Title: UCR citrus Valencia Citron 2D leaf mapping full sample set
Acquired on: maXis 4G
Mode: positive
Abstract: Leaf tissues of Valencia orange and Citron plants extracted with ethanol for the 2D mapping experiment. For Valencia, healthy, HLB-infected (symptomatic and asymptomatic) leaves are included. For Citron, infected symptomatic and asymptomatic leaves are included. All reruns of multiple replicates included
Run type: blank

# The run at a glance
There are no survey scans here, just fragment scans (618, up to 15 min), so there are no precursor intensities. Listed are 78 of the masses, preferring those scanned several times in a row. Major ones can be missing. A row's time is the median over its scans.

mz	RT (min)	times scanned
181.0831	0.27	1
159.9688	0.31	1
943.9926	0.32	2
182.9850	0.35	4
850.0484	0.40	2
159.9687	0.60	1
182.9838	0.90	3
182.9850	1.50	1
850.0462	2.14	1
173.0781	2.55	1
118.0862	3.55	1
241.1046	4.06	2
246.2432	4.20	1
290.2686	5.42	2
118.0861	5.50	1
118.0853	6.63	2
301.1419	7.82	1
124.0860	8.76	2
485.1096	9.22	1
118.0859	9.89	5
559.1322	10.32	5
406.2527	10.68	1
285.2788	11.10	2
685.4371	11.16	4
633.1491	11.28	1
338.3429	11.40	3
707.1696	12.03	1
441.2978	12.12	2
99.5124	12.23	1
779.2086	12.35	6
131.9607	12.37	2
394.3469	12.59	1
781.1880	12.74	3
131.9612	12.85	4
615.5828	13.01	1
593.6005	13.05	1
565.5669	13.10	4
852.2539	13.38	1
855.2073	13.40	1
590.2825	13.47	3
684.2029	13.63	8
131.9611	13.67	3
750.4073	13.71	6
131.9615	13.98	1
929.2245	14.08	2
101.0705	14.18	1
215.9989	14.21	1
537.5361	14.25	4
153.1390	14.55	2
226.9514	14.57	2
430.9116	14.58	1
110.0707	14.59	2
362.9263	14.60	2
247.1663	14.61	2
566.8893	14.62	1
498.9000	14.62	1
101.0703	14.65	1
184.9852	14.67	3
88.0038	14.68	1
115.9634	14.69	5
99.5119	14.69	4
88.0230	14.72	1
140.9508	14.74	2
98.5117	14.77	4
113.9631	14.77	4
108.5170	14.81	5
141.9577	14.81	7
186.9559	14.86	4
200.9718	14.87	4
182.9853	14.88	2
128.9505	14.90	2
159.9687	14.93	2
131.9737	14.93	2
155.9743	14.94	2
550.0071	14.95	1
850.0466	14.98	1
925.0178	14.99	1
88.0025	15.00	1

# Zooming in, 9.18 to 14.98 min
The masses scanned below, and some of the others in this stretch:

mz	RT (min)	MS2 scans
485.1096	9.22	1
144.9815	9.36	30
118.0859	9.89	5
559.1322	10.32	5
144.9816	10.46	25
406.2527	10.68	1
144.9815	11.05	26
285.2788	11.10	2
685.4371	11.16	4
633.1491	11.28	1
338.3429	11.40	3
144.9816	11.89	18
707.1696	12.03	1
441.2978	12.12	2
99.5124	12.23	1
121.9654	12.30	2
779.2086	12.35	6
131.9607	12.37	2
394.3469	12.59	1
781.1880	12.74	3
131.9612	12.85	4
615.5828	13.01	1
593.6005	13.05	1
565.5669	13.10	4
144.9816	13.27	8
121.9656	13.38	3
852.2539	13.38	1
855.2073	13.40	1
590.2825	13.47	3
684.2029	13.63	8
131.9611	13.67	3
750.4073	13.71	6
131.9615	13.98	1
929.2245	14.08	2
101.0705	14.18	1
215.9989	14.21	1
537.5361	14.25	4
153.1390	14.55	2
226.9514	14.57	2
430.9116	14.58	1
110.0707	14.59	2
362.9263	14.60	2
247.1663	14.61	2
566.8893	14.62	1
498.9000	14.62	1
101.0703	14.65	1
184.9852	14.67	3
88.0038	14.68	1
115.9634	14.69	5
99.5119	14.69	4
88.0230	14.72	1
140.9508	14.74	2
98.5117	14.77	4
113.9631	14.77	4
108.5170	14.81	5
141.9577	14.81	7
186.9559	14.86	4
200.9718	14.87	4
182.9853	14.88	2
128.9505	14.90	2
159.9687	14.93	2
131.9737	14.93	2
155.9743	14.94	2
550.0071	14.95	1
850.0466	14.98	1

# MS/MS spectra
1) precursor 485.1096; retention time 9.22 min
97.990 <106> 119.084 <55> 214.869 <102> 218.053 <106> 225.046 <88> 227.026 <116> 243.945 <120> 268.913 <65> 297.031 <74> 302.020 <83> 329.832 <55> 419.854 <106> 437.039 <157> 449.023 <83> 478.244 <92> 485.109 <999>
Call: Best ion formula, uncertain: C23H21F3N2NaO3S+. Another ion of the same compound would help confirm this.

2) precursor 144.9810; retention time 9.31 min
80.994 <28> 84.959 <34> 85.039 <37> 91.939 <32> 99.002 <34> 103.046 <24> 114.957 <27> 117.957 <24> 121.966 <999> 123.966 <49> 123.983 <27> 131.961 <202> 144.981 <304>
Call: Reads as inorganic or metal-containing ion. Estimated probability 0.80.

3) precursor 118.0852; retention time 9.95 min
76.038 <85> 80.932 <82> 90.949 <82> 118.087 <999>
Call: Best ion formula, uncertain: C5H12NO2+. A better scan would help confirm this.

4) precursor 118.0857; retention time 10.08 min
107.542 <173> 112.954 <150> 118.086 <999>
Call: Best ion formula, uncertain: C5H12NO2+. A better scan would help confirm this.

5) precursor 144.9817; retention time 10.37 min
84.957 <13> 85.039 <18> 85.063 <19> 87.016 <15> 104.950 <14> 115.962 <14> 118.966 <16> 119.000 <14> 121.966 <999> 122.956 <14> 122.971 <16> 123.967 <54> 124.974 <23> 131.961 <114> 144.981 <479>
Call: Best ion formula, uncertain: C5H2N2NaS+. A better scan would help confirm this. Some main peaks are unassigned, so the spectrum may be mixed.

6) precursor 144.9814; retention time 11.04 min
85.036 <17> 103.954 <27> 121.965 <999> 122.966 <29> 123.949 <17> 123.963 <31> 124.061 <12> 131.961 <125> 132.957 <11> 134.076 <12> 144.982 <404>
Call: Reads as inorganic or metal-containing ion. Estimated probability 0.80.

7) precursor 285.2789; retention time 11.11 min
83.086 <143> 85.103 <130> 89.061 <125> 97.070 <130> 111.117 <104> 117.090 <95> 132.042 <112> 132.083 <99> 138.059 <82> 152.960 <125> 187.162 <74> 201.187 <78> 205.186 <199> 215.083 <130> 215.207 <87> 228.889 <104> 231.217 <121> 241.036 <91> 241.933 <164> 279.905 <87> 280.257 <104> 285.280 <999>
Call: Ion C18H37O2+, likely [M+H]+ of C18H36O2; structure open.

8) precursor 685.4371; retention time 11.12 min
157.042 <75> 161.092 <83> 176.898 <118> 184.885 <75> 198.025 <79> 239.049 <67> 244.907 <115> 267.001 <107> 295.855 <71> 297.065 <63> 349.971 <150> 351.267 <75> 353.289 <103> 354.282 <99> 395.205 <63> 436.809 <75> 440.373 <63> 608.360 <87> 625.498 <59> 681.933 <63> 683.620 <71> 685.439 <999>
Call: Composition C42H63NaO4P+; not identified further. Another ion of the same compound would help confirm this.

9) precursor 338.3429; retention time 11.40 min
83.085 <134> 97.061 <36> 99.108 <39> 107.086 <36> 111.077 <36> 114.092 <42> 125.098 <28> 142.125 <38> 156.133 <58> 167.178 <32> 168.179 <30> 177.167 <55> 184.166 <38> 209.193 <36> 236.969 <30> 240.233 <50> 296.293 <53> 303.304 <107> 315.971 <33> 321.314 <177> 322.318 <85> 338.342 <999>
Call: Best ion formula, uncertain: C22H44NO+.

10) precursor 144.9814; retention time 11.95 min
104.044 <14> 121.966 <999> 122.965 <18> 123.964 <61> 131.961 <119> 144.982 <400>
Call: Reads as inorganic or metal-containing ion. Estimated probability 0.80.

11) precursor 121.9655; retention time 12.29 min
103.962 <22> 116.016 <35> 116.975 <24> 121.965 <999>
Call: Reads as inorganic or metal-containing ion. A better scan would help confirm this. Estimated probability 0.70.

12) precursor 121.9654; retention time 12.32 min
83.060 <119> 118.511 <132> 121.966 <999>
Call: Reads as inorganic or metal-containing ion. A better scan would help confirm this. Estimated probability 0.58.

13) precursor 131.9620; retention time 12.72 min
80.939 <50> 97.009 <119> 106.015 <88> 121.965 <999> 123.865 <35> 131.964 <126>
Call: Reads as inorganic or metal-containing ion. A better scan would help confirm this. Estimated probability 0.63.

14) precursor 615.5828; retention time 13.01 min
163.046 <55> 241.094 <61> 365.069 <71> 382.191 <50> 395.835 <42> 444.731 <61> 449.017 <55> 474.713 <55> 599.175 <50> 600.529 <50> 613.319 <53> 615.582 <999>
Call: Best ion formula, uncertain: C38H76N2NaO2+. Another ion of the same compound would help confirm this.

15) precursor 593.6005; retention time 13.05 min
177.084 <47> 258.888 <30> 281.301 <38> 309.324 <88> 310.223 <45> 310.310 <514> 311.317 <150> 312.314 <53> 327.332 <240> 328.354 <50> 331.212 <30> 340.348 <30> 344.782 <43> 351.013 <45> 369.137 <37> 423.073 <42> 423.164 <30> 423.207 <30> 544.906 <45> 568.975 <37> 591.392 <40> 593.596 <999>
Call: Best ion formula, uncertain: C38H77N2O2+. Estimated probability 0.59.
Assigned peaks:
- m/z 309.324 C20H41N2+
- m/z 310.310 C20H40NO+
- m/z 328.354 C21H46NO+
- m/z 593.596 C38H77N2O2+ precursor
Chance of each structure for C38H76N2O2 [M+H]+:
- CCCCCCCCCCCCCCCCCC(=O)NCCNC(=O)CCCCCCCCCCCCCCCCC (38%)
- something else (62%)

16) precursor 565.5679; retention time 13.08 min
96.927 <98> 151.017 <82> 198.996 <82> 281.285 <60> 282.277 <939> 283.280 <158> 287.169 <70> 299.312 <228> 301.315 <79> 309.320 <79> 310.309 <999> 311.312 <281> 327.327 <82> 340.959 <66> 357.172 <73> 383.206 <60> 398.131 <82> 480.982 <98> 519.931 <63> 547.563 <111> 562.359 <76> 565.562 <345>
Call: Best ion formula, uncertain: C36H73N2O2+. Estimated probability 0.60.
Assigned peaks:
- m/z 281.285 C19H37O+
- m/z 282.277 C18H36NO+
- m/z 310.309 C20H40NO+
- m/z 327.327 C21H43O2+
- m/z 565.562 C36H73N2O2+ precursor
Chance of each structure for C36H72N2O2 [M+H]+:
- N-[2-(hexadecanoylamino)ethyl]octadecanamide, CCCCCCCCCCCCCCCCCC(=O)NCCNC(=O)CCCCCCCCCCCCCCC (15%)
- N-[4-(hexadecanoylamino)butyl]hexadecanamide, CCCCCCCCCCCCCCCC(=O)NCCCCNC(=O)CCCCCCCCCCCCCCC (5%)
- something else (80%)

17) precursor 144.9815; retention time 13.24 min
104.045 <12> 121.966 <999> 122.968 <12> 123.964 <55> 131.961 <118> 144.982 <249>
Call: Reads as inorganic or metal-containing ion. Estimated probability 0.80.

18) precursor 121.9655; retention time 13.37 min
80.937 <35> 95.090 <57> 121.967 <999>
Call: Reads as inorganic or metal-containing ion. A better scan would help confirm this. Estimated probability 0.78.

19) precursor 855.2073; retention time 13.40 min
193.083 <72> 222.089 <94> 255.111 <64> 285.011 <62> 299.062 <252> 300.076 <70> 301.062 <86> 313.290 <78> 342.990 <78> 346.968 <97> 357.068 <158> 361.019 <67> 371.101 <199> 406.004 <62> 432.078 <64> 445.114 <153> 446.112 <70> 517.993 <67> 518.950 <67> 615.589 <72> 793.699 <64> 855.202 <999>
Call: Best ion formula, uncertain: C42H40NaO18+. A better scan would help confirm this. Estimated probability 0.78.
Assigned peaks:
- m/z 193.083 C9H14NaO3+
- m/z 299.062 C9H15O11+
- m/z 371.101 C25H16NaO2+
- m/z 855.202 C42H40NaO18+ precursor

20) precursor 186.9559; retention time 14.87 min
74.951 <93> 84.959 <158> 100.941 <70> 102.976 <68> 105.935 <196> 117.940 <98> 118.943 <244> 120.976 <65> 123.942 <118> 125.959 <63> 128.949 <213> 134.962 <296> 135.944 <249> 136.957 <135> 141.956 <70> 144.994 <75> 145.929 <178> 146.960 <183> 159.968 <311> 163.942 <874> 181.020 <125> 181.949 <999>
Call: Reads as inorganic or metal-containing ion. Estimated probability 0.80.

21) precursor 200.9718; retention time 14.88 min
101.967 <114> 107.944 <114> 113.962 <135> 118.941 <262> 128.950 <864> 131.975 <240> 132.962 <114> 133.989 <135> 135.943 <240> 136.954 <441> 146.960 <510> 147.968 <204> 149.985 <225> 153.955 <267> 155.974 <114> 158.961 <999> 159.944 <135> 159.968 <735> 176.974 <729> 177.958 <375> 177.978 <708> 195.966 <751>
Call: Reads as inorganic or metal-containing ion. Estimated probability 0.80.

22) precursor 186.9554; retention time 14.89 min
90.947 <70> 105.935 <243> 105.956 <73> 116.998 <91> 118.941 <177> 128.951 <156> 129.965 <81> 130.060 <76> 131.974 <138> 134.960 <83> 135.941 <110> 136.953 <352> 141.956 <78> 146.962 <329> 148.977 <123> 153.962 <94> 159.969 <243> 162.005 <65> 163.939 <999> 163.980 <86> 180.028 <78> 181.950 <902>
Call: Reads as inorganic or metal-containing ion. A better scan would help confirm this. Estimated probability 0.78.

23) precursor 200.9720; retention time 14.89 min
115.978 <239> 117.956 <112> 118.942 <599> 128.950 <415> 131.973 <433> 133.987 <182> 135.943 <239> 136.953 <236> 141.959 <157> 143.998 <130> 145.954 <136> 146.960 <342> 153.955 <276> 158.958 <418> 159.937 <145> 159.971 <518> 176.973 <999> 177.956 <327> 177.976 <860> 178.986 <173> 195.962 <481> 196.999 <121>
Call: Best ion formula, uncertain: C9H3ClNaO2+. A better scan would help confirm this. Some main peaks are unassigned, so the spectrum may be mixed.

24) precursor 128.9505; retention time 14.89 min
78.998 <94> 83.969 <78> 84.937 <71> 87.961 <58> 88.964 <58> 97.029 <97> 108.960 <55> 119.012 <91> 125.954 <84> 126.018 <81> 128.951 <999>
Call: Ion C2H3Cl2O2+, likely [M+H]+ of C2H2Cl2O2; structure open.

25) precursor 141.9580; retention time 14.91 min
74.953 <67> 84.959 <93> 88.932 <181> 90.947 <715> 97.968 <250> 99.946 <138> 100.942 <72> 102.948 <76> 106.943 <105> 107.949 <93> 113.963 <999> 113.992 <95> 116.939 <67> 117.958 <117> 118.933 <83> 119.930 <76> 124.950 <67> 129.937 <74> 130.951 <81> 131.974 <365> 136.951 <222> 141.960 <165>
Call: Reads as inorganic or metal-containing ion. Estimated probability 0.80.

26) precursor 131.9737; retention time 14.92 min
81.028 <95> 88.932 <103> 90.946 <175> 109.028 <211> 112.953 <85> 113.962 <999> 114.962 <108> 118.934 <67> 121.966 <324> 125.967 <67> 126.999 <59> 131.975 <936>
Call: Reads as inorganic or metal-containing ion. Estimated probability 0.80.

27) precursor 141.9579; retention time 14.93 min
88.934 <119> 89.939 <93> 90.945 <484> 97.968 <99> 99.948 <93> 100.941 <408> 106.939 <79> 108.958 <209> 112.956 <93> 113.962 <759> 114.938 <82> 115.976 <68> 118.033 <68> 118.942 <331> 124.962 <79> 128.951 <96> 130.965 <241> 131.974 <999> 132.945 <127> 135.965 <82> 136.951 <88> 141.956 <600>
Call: Reads as inorganic or metal-containing ion. Estimated probability 0.80.

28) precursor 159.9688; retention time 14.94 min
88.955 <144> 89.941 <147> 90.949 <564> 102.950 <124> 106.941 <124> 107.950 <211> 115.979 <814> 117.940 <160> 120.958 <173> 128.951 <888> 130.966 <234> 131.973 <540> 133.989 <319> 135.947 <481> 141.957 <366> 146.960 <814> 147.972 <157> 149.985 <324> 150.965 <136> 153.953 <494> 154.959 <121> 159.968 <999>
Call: Reads as inorganic or metal-containing ion. A better scan would help confirm this. Estimated probability 0.78.

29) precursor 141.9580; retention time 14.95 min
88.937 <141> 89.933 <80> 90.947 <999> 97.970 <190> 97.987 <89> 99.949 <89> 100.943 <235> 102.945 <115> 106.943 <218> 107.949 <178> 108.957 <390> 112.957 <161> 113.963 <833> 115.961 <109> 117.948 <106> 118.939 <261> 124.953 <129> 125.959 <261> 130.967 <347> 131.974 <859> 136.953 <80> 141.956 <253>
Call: Reads as inorganic or metal-containing ion. Estimated probability 0.80.

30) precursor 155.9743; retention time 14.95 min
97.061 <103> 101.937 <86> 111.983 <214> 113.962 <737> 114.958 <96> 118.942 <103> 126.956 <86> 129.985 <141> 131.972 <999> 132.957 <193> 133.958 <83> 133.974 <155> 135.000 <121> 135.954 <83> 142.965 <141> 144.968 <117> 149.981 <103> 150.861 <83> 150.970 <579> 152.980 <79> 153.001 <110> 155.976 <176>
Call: Likely iron adduct ion: FeC4H6NO2+. Estimated probability 0.97.

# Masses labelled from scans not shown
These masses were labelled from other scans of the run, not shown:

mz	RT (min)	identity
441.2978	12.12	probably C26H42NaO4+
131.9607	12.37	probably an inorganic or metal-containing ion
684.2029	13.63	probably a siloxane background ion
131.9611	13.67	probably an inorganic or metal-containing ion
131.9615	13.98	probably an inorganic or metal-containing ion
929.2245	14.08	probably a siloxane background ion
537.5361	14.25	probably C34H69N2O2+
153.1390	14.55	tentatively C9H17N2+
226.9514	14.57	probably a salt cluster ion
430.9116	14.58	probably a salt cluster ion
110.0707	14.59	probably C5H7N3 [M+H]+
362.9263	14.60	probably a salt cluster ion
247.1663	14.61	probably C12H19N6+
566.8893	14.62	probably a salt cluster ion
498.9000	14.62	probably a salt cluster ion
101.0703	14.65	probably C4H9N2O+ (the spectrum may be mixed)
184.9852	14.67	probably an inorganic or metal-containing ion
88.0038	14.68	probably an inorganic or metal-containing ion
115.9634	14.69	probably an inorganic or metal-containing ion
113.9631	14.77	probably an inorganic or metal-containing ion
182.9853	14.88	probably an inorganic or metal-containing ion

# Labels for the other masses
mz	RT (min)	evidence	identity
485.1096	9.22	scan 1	tentatively C23H21F3N2NaO3S+
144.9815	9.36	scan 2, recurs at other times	probably an inorganic or metal-containing ion (perhaps background, or a peak's tail)
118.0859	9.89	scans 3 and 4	tentatively C5H12NO2+
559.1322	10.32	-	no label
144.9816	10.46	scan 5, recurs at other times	tentatively C5H2N2NaS+ (the spectrum may be mixed) (perhaps background, or a peak's tail)
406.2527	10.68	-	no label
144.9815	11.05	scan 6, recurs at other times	probably an inorganic or metal-containing ion (perhaps background, or a peak's tail)
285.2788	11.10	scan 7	probably C18H36O2 [M+H]+
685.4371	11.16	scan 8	probably C42H63NaO4P+
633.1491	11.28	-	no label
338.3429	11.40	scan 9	tentatively C22H44NO+
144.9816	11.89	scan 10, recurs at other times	probably an inorganic or metal-containing ion (perhaps background, or a peak's tail)
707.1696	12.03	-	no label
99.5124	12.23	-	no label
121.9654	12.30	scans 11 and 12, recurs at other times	probably an inorganic or metal-containing ion (perhaps background, or a peak's tail)
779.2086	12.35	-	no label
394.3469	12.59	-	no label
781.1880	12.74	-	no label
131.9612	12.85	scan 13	probably an inorganic or metal-containing ion
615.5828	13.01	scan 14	tentatively C38H76N2NaO2+
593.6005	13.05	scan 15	tentatively C38H77N2O2+
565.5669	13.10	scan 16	tentatively C36H73N2O2+
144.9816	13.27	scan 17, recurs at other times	probably an inorganic or metal-containing ion (perhaps background, or a peak's tail)
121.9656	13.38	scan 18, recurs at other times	probably an inorganic or metal-containing ion (perhaps background, or a peak's tail)
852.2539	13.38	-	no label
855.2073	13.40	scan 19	tentatively C42H40NaO18+
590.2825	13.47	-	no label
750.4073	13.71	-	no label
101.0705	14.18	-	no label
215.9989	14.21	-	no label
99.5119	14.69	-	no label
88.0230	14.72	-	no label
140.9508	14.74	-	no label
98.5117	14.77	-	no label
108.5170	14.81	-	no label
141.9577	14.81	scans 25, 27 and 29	probably an inorganic or metal-containing ion
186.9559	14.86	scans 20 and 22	probably an inorganic or metal-containing ion
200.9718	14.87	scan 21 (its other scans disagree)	probably an inorganic or metal-containing ion
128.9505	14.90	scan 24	probably C2H2Cl2O2 [M+H]+
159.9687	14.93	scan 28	probably an inorganic or metal-containing ion
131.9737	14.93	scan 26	probably an inorganic or metal-containing ion
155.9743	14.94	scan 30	probably an iron adduct ion
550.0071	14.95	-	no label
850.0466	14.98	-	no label